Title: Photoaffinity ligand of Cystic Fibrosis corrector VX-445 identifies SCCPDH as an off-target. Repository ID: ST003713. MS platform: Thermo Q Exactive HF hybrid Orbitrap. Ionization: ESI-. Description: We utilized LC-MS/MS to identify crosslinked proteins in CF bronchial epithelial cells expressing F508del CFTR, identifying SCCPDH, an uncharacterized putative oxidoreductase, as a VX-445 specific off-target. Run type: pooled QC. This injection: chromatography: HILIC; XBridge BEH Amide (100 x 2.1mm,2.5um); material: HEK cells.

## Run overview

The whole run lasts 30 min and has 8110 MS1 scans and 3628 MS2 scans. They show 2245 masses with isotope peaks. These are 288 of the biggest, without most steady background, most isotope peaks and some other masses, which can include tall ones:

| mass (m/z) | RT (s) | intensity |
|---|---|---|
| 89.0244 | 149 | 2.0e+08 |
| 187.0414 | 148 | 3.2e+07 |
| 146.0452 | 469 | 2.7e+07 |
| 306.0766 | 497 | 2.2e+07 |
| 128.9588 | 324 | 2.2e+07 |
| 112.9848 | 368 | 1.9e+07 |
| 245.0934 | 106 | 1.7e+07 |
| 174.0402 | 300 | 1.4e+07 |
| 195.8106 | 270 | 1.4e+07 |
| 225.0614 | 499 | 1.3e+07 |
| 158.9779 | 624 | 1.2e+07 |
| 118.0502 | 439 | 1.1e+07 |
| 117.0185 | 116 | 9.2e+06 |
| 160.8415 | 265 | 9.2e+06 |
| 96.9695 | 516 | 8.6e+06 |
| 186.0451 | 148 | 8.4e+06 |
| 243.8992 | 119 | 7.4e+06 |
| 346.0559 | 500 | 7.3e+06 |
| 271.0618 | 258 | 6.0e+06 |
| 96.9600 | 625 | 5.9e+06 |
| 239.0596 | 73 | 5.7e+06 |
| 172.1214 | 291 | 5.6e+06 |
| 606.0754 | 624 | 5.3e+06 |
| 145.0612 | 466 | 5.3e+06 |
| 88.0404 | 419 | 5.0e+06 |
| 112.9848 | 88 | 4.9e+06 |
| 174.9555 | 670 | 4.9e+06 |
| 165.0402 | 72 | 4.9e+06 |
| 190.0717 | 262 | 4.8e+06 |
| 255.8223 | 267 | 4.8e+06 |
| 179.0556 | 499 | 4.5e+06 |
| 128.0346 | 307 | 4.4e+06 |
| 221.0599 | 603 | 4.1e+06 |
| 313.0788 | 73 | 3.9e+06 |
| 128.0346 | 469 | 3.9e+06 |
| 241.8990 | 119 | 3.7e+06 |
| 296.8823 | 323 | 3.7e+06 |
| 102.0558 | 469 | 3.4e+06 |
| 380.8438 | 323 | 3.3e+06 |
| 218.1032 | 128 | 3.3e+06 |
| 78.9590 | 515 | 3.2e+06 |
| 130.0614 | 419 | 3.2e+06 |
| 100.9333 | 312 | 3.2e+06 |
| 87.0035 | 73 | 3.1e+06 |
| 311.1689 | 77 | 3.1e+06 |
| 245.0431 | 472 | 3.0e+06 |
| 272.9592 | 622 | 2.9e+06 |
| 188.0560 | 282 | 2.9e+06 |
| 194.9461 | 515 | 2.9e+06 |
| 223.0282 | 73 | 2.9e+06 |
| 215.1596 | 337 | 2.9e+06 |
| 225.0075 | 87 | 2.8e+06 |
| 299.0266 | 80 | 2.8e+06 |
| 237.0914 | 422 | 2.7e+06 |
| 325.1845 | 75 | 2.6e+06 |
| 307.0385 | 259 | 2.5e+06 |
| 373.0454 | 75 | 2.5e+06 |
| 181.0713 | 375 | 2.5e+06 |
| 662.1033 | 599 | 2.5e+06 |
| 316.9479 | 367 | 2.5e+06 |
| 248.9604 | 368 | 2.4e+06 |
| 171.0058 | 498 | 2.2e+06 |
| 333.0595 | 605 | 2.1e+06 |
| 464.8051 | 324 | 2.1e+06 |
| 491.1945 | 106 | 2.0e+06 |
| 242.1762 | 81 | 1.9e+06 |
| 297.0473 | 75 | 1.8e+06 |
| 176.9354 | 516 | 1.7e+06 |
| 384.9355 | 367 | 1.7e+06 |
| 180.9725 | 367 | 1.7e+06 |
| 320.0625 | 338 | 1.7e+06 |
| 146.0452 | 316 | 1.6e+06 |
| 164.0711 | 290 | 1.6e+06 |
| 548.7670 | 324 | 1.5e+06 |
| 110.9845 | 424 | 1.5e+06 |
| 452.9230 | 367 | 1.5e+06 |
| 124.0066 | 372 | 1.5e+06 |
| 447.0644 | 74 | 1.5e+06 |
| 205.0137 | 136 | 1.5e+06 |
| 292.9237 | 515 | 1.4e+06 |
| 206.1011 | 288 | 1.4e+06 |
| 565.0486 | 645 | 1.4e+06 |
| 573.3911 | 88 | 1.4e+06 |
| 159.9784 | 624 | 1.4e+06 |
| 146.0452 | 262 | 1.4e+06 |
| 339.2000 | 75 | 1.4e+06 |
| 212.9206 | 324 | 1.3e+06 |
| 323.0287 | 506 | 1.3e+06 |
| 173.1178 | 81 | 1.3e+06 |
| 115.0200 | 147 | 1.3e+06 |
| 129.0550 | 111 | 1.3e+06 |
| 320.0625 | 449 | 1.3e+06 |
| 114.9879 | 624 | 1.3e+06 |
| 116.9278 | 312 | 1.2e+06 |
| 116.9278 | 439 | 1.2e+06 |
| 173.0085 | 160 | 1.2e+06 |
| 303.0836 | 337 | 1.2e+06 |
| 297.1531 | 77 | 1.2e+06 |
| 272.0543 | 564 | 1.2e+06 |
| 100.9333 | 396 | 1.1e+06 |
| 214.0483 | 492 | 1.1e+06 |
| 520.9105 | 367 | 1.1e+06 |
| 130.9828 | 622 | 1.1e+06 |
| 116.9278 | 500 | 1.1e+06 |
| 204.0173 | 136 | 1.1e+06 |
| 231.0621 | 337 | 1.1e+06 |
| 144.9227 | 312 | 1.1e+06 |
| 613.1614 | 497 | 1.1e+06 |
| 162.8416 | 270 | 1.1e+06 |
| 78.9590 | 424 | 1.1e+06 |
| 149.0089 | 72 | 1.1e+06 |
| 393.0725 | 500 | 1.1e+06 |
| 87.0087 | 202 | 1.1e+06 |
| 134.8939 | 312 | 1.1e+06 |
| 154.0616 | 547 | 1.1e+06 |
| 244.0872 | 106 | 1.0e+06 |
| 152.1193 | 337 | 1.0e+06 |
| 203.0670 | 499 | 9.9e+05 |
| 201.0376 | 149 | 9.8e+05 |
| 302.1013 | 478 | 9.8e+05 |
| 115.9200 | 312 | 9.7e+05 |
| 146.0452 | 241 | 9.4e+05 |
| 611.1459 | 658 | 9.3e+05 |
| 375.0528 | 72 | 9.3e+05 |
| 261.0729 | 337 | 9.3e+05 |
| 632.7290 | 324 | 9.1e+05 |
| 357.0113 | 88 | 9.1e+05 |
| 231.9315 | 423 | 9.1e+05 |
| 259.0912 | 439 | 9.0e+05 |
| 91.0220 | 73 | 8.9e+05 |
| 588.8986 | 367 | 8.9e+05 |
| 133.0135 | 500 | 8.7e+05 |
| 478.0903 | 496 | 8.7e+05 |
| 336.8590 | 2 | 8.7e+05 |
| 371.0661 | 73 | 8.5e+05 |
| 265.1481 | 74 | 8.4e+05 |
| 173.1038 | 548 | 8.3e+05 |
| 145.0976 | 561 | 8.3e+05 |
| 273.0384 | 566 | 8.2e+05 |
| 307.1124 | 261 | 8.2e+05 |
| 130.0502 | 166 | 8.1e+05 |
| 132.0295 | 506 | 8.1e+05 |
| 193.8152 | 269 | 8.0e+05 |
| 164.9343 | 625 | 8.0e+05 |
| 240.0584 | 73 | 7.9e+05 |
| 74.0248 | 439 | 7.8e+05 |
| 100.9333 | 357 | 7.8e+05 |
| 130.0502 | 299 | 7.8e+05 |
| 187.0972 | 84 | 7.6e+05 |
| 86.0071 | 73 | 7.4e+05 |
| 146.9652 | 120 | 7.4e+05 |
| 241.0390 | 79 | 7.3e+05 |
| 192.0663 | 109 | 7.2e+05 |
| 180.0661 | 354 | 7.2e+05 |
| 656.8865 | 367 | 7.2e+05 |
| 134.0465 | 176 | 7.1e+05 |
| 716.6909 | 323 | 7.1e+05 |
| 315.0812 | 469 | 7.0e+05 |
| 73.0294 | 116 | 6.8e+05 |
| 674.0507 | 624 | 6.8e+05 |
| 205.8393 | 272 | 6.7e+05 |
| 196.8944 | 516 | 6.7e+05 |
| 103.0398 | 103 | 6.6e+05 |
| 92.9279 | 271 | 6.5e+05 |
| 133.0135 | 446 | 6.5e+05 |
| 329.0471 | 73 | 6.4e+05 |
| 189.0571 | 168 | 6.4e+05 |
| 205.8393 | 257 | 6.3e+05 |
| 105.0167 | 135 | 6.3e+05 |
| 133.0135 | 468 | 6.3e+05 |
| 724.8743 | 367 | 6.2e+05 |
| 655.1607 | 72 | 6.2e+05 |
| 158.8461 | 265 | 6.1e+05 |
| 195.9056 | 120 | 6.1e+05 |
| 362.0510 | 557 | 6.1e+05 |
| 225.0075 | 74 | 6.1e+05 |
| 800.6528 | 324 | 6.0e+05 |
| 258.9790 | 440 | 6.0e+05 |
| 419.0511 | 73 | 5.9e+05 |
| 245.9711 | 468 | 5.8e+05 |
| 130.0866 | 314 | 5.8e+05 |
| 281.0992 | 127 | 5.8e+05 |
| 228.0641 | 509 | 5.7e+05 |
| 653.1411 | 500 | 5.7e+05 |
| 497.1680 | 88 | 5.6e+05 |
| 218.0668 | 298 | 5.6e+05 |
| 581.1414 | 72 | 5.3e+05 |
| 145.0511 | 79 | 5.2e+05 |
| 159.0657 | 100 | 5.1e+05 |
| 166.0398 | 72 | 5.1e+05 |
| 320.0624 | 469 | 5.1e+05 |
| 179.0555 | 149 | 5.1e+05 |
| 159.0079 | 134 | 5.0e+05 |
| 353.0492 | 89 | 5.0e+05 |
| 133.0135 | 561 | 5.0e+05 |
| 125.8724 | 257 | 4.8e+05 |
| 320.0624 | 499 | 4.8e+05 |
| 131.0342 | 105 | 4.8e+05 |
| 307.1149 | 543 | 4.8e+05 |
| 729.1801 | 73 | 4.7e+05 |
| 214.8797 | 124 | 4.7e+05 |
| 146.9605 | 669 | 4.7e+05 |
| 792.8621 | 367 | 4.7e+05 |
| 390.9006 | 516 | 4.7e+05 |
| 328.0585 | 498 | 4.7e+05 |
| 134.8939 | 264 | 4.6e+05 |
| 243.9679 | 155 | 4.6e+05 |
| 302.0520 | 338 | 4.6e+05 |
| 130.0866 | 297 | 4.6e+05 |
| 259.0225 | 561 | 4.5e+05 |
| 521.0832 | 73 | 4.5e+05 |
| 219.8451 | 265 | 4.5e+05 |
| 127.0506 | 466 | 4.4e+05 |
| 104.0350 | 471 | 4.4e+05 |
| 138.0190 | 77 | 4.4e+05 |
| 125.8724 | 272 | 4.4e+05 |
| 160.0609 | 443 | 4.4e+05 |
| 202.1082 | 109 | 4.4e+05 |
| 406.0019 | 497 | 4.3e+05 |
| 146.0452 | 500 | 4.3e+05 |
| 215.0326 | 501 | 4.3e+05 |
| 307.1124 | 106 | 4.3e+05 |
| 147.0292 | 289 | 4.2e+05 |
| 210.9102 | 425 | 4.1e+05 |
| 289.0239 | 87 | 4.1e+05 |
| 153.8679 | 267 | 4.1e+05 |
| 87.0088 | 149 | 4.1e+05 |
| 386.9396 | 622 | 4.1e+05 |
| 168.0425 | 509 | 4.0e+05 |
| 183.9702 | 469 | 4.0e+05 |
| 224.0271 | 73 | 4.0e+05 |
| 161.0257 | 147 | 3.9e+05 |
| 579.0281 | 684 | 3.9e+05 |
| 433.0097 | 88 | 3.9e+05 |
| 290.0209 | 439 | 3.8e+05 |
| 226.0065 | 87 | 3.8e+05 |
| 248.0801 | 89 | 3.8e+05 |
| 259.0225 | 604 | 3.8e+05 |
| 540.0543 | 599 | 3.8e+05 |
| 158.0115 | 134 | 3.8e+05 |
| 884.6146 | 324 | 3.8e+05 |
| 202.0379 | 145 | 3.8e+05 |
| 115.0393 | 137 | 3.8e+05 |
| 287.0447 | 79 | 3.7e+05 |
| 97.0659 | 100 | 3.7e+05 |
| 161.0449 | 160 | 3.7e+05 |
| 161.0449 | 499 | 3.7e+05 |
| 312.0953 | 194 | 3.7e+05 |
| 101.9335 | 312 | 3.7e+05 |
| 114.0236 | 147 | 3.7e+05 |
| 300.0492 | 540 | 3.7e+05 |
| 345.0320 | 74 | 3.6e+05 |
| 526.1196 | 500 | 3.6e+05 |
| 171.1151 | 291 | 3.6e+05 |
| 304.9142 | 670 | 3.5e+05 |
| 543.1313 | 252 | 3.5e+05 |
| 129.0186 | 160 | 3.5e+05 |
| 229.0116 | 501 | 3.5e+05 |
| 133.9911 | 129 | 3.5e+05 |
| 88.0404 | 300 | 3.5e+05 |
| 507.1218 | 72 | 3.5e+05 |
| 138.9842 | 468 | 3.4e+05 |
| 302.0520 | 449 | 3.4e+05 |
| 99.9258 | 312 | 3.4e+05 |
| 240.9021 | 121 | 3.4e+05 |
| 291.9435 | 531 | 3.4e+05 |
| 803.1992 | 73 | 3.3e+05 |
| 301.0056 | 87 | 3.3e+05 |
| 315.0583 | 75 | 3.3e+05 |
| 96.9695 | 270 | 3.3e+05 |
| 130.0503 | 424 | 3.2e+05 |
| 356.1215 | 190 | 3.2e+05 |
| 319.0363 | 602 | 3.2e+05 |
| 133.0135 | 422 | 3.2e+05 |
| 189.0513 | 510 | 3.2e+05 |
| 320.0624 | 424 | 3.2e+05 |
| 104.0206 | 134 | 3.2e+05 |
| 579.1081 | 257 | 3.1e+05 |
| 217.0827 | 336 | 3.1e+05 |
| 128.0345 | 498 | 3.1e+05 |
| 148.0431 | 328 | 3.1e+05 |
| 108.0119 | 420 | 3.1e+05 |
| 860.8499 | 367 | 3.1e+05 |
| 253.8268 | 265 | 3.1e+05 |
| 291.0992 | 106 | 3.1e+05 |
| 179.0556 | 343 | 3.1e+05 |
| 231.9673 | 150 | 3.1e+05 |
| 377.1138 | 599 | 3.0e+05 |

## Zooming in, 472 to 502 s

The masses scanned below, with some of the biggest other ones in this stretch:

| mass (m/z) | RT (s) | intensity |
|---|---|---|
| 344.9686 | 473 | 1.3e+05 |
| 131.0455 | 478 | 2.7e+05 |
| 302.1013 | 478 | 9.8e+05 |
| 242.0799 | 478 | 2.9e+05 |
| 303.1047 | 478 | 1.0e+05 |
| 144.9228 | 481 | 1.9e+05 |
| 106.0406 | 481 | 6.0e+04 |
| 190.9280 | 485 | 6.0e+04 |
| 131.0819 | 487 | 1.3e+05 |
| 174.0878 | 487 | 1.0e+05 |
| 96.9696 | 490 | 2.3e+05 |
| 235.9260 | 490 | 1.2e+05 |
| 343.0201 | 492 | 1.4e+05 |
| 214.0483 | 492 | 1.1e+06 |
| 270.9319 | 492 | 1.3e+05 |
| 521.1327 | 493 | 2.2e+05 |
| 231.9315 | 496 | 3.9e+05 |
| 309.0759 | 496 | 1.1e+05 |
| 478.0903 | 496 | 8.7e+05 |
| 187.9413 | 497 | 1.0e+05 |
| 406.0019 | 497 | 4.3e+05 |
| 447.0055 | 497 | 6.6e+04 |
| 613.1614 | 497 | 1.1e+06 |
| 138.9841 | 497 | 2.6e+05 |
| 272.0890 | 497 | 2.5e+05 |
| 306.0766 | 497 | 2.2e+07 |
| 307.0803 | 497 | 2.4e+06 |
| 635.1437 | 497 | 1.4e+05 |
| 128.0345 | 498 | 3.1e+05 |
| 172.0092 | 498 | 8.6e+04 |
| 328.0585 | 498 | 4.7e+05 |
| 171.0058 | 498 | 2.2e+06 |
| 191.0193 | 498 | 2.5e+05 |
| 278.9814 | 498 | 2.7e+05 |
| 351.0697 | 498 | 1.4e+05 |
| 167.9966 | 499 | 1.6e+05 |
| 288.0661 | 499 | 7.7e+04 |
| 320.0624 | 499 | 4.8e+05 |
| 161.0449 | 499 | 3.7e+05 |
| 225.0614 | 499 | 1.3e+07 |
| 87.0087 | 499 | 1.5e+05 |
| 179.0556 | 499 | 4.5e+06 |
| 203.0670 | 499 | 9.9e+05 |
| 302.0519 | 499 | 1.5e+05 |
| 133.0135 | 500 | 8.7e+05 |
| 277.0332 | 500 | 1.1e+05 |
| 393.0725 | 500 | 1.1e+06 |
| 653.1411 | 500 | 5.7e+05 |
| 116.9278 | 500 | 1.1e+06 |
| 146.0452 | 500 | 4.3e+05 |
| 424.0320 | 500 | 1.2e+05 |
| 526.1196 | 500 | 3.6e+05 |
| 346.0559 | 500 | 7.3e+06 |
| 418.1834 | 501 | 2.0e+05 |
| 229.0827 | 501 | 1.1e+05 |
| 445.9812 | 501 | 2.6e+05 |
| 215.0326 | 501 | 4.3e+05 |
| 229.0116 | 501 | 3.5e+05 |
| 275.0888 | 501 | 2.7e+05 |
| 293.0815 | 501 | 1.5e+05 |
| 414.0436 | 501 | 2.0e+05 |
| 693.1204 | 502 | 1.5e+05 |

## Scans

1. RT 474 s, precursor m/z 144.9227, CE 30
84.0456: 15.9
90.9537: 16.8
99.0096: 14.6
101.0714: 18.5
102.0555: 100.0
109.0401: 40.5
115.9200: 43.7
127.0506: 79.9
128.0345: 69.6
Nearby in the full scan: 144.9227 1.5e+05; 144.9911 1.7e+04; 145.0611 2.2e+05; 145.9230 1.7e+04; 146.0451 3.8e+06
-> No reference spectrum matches. Formula: undetermined. The spectrum may be mixed.

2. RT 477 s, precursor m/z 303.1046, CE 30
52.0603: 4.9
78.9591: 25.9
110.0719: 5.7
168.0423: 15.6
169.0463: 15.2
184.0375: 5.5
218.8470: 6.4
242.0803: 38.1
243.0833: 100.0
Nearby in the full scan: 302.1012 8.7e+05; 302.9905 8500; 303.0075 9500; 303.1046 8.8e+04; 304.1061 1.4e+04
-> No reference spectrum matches. Formula: undetermined. Neutral losses: C2H4O2 to 243.0833.

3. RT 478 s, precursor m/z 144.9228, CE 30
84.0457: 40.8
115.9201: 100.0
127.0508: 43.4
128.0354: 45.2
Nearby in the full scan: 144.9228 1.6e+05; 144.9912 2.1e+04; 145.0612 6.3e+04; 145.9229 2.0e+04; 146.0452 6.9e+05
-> Likely metal adduct ion. This scan alone may not settle the call.

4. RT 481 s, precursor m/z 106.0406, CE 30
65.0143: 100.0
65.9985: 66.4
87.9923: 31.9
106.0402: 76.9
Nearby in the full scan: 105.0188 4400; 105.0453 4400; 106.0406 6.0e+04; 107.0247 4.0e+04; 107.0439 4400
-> Ion formula probably C5H4N3-.
Peaks: 65.0143 C3HN2- (loss of C2H3N); 106.0402 C5H4N3- (precursor)

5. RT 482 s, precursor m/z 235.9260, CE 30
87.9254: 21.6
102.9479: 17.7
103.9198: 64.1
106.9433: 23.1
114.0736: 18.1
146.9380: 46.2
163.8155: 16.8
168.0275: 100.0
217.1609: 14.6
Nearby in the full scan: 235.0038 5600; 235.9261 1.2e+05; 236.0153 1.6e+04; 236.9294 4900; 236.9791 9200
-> Likely inorganic or metal-containing ion.

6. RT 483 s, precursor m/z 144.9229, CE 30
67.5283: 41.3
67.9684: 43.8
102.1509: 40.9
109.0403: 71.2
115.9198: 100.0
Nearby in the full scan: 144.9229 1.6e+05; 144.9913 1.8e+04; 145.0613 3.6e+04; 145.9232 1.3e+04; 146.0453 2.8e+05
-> Likely metal adduct ion. This scan alone may not settle the call.

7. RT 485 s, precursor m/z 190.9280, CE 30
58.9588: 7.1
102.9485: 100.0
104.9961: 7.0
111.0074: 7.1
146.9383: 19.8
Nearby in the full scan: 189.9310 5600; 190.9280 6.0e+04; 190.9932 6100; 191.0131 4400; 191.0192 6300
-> Likely inorganic or metal-containing ion.

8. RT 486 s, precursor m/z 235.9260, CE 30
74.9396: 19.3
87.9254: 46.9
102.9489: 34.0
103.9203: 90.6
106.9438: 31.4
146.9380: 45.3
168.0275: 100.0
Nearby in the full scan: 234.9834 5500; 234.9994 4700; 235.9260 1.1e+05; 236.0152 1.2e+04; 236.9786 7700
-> Likely inorganic or metal-containing ion.

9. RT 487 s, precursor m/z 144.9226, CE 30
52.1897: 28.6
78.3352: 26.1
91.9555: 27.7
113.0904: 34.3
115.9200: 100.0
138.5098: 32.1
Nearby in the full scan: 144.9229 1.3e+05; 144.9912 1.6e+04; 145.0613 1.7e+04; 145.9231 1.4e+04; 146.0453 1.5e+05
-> Likely metal adduct ion. This scan alone may not settle the call.

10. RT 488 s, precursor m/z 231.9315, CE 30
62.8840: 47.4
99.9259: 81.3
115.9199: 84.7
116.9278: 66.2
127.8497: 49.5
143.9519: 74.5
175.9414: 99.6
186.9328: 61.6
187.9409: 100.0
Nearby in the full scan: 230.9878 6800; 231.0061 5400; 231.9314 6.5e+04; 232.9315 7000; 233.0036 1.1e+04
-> Likely inorganic or metal-containing ion.

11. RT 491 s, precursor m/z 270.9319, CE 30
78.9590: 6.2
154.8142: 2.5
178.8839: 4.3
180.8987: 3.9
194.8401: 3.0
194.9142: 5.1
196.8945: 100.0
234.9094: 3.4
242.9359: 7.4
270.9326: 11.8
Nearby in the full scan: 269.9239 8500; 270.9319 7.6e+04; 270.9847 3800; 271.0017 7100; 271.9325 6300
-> Likely inorganic or metal-containing ion.

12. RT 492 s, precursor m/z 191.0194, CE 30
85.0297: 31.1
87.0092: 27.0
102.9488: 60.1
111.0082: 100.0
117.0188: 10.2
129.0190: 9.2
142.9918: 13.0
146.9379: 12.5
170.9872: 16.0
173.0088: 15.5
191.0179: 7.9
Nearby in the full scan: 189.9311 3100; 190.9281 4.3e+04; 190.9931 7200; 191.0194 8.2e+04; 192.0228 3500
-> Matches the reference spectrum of Citric acid. Formula C6H8O7, ion [M-H]-, structure O=C(O)CC(O)(CC(=O)O)C(=O)O. Regioisomers cannot be ruled out by MS2. Compound class: Organic acids and derivatives > Carboxylic acids and derivatives.
Peaks: 85.0297 C4H5O2- (loss of C2H2O5); 87.0092 C3H3O3- (loss of C3H4O4); 111.0082 C5H3O3- (loss of CH4O4); 129.0190 C5H5O4- (loss of CH2O3); 173.0088 C6H5O6- (loss of H2O); 191.0179 C6H7O7- (precursor)

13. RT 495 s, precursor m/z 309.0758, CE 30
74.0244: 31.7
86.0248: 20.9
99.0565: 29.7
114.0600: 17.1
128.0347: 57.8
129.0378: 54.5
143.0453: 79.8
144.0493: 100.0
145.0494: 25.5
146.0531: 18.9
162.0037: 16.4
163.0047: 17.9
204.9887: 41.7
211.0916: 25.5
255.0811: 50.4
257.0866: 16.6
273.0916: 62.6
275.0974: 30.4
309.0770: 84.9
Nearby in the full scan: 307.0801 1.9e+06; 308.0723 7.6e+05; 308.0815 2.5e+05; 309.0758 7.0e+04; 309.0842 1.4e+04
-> Likely gamma-Glutamylcysteine, NC(CCC(=O)NC(CS)C(=O)O)C(=O)O (C8H14N2O5S, [M+CH3COO]-). Likely class: Carboxylic acids and derivatives. Another ion of the same compound would help confirm this.
Peaks: 74.0244 C2H4NO2- glycinate; 86.0248 C3H4NO2-; 99.0565 C4H7N2O-; 128.0347 C5H6NO3- (*C(=O)CCC(N)C(=O)O); 129.0378 C6H9OS- (loss of C4H8N2O6); 143.0453 C5H7N2O3- (*NC(=O)CCC(N)C(=O)O); 144.0493 C6H10NOS- (loss of C4H7NO6); 162.0037 C4H4NO6- (loss of C6H13NOS); 309.0770 C10H17N2O7S- (precursor)

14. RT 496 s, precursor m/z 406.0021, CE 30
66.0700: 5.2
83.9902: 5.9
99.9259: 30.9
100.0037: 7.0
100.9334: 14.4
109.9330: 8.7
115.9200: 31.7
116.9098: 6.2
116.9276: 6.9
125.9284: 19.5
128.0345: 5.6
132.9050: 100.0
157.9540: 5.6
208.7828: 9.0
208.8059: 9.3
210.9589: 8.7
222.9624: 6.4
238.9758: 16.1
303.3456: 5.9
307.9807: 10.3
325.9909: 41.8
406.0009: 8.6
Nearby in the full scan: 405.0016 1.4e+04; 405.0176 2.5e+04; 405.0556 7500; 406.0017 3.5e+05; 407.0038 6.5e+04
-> Likely inorganic or metal-containing ion.

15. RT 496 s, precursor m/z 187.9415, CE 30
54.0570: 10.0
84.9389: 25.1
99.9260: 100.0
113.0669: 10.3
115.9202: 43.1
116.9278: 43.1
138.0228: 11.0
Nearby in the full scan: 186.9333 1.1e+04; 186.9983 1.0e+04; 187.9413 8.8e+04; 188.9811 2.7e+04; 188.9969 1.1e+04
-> Likely inorganic or metal-containing ion.

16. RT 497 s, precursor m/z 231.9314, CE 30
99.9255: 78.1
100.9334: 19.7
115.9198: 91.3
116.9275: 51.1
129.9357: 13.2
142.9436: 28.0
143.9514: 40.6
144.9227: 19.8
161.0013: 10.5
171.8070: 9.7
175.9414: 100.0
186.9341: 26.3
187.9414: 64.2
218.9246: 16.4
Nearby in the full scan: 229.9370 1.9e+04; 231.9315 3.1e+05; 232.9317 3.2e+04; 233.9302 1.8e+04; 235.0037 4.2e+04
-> Likely inorganic or metal-containing ion.

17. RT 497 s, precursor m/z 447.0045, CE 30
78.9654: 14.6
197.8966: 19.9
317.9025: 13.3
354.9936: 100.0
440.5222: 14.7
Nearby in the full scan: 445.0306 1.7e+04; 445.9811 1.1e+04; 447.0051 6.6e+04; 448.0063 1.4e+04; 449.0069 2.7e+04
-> Likely inorganic or metal-containing ion.

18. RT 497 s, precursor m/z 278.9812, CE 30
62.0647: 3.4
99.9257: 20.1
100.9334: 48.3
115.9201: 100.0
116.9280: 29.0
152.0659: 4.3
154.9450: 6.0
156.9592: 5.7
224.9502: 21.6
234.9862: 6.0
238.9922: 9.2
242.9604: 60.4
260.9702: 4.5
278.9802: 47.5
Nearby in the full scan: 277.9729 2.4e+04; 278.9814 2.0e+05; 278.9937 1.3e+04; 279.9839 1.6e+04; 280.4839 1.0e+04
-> Likely inorganic or metal-containing ion.

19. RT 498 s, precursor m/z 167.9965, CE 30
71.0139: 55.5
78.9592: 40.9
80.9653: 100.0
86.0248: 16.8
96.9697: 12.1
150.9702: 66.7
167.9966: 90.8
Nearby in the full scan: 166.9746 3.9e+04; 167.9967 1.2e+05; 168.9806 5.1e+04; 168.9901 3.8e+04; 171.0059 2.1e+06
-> Likely cysteic acid, NC(CS(=O)(=O)O)C(=O)O (C3H7NO5S, [M-H]-). Likely class: Carboxylic acids and derivatives.
Peaks: 71.0139 C3H3O2- (loss of H3NO3S); 80.9653 HO3S- (loss of C3H5NO2); 86.0248 C3H4NO2- (loss of H2O3S); 150.9702 C3H3O5S- (loss of NH3); 167.9966 C3H6NO5S- (precursor)
Ranked candidates for C3H7NO5S [M-H]-: cysteic acid, NC(CS(=O)(=O)O)C(=O)O 0.79; something else 0.21

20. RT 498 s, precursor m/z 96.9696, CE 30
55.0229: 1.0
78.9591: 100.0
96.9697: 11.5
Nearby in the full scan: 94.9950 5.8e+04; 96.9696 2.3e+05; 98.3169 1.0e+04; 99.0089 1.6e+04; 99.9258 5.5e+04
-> Ion formula probably CH2ClO3-. This scan alone may not settle the call.
Peaks: 78.9591 CClO2- (loss of H2O); 96.9697 CH2ClO3- (precursor)
Ranked candidates for CH3ClO3 [M-H]-: chloromethanetriol, OC(O)(O)Cl 0.27; something else 0.73

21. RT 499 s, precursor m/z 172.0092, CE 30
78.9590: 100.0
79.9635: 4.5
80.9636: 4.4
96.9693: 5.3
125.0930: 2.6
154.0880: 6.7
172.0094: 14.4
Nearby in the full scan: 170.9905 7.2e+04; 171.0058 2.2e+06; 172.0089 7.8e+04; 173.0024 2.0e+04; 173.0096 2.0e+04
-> Likely inorganic or metal-containing ion.

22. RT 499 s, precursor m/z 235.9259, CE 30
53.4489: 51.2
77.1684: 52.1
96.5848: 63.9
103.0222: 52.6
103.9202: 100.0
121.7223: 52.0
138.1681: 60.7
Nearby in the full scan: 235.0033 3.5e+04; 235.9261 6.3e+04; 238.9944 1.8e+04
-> Likely inorganic or metal-containing ion. This scan alone may not settle the call.

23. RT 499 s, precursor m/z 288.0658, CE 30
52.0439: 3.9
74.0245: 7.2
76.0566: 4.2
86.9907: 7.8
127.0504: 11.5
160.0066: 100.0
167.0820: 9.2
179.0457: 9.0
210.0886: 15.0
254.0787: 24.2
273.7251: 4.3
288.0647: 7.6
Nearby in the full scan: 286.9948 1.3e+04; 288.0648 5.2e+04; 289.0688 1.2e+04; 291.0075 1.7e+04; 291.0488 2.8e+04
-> C10H14N3O5S-; most likely C10H15N3O5S as [M-H]-. No structure assigned.
Peaks: 74.0245 C2H4NO2-; 86.9907 C3H3OS-; 127.0504 C5H7N2O2- (loss of C5H7NO3S); 160.0066 C5H6NO3S- (loss of C5H8N2O2); 167.0820 C8H11N2O2- (loss of C2H3NO3S); 179.0457 C8H7N2O3- (loss of C2H7NO2S); 210.0886 C9H12N3O3- (loss of CH2O2S); 254.0787 C10H12N3O5- (loss of H2S); 288.0647 C10H14N3O5S- (precursor)
Ranked candidates for C10H15N3O5S [M-H]-: O=C(O)CNC(=O)C(CS)NC(=O)C1CCC(=O)N1 (in silico) 0.12; O=C(O)CNC(=O)C(CS)NC1=NC(C(=O)O)CC1 0.05; NC(CCC1=NC(C(=O)NCC(=O)O)CS1)C(=O)O 0.05; NC1CCC(=O)NC(C(=O)NCC(=O)O)CSC1=O 0.04; O=C(O)CNC(=O)C1CSC2(CCC(C(=O)O)N2)N1 0.03; something else 0.71

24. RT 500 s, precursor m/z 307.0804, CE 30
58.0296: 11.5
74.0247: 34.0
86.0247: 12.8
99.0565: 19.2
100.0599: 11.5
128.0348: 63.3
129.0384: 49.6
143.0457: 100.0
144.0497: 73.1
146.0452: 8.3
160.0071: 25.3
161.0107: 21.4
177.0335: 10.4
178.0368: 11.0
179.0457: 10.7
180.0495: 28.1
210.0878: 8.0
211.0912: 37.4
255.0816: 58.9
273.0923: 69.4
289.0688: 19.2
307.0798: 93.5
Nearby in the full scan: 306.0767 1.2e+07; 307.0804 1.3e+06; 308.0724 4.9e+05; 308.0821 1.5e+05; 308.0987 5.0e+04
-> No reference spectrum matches. Formula: undetermined. Neutral losses: H2O to 289.0688, H2S to 273.0923, C5H7NO3 to 178.0368.

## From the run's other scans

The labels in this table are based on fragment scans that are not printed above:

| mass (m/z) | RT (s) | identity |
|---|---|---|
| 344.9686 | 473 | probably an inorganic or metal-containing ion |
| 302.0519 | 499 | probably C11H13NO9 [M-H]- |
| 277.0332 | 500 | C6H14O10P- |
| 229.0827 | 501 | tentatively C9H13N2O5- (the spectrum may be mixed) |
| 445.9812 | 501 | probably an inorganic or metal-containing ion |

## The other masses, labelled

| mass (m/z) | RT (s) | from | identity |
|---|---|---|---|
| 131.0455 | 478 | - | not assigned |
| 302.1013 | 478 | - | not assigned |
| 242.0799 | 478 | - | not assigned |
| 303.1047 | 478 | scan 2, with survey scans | probably an isotope peak of 302.1013 |
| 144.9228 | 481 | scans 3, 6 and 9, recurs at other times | probably a metal adduct ion (perhaps background, or a peak's tail) |
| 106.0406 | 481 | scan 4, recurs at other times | tentatively C5H4N3- (perhaps background, or a peak's tail) |
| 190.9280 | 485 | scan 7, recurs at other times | probably an inorganic or metal-containing ion (perhaps background, or a peak's tail) |
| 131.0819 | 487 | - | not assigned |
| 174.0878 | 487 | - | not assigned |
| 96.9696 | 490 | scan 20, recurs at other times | tentatively CH2ClO3- (perhaps background, or a peak's tail) |
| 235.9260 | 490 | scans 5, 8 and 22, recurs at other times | probably an inorganic or metal-containing ion (perhaps background, or a peak's tail) |
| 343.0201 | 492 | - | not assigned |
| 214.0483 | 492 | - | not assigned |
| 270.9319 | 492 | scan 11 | probably an inorganic or metal-containing ion |
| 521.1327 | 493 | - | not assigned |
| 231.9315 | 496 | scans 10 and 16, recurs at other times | probably an inorganic or metal-containing ion (perhaps background, or a peak's tail) |
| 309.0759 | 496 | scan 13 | likely gamma-Glutamylcysteine, C8H14N2O5S [M+CH3COO]- |
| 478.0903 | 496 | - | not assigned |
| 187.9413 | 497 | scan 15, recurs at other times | probably an inorganic or metal-containing ion (perhaps background, or a peak's tail) |
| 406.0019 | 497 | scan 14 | probably an inorganic or metal-containing ion |
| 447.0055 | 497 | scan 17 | probably an inorganic or metal-containing ion |
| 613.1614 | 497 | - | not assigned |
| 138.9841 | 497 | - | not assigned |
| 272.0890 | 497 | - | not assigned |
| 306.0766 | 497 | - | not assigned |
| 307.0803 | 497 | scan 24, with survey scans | probably an isotope peak of 306.0766 |
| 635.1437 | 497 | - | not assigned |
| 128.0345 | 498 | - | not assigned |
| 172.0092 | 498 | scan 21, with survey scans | probably an isotope peak of 171.0058 |
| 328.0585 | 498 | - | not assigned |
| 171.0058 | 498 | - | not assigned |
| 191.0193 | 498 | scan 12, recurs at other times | putatively Citric acid, C6H8O7 [M-H]- (perhaps background, or a peak's tail) |
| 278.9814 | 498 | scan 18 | probably an inorganic or metal-containing ion |
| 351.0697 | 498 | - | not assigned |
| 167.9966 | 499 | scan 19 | likely cysteic acid, C3H7NO5S [M-H]- |
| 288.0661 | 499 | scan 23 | probably C10H15N3O5S [M-H]- |
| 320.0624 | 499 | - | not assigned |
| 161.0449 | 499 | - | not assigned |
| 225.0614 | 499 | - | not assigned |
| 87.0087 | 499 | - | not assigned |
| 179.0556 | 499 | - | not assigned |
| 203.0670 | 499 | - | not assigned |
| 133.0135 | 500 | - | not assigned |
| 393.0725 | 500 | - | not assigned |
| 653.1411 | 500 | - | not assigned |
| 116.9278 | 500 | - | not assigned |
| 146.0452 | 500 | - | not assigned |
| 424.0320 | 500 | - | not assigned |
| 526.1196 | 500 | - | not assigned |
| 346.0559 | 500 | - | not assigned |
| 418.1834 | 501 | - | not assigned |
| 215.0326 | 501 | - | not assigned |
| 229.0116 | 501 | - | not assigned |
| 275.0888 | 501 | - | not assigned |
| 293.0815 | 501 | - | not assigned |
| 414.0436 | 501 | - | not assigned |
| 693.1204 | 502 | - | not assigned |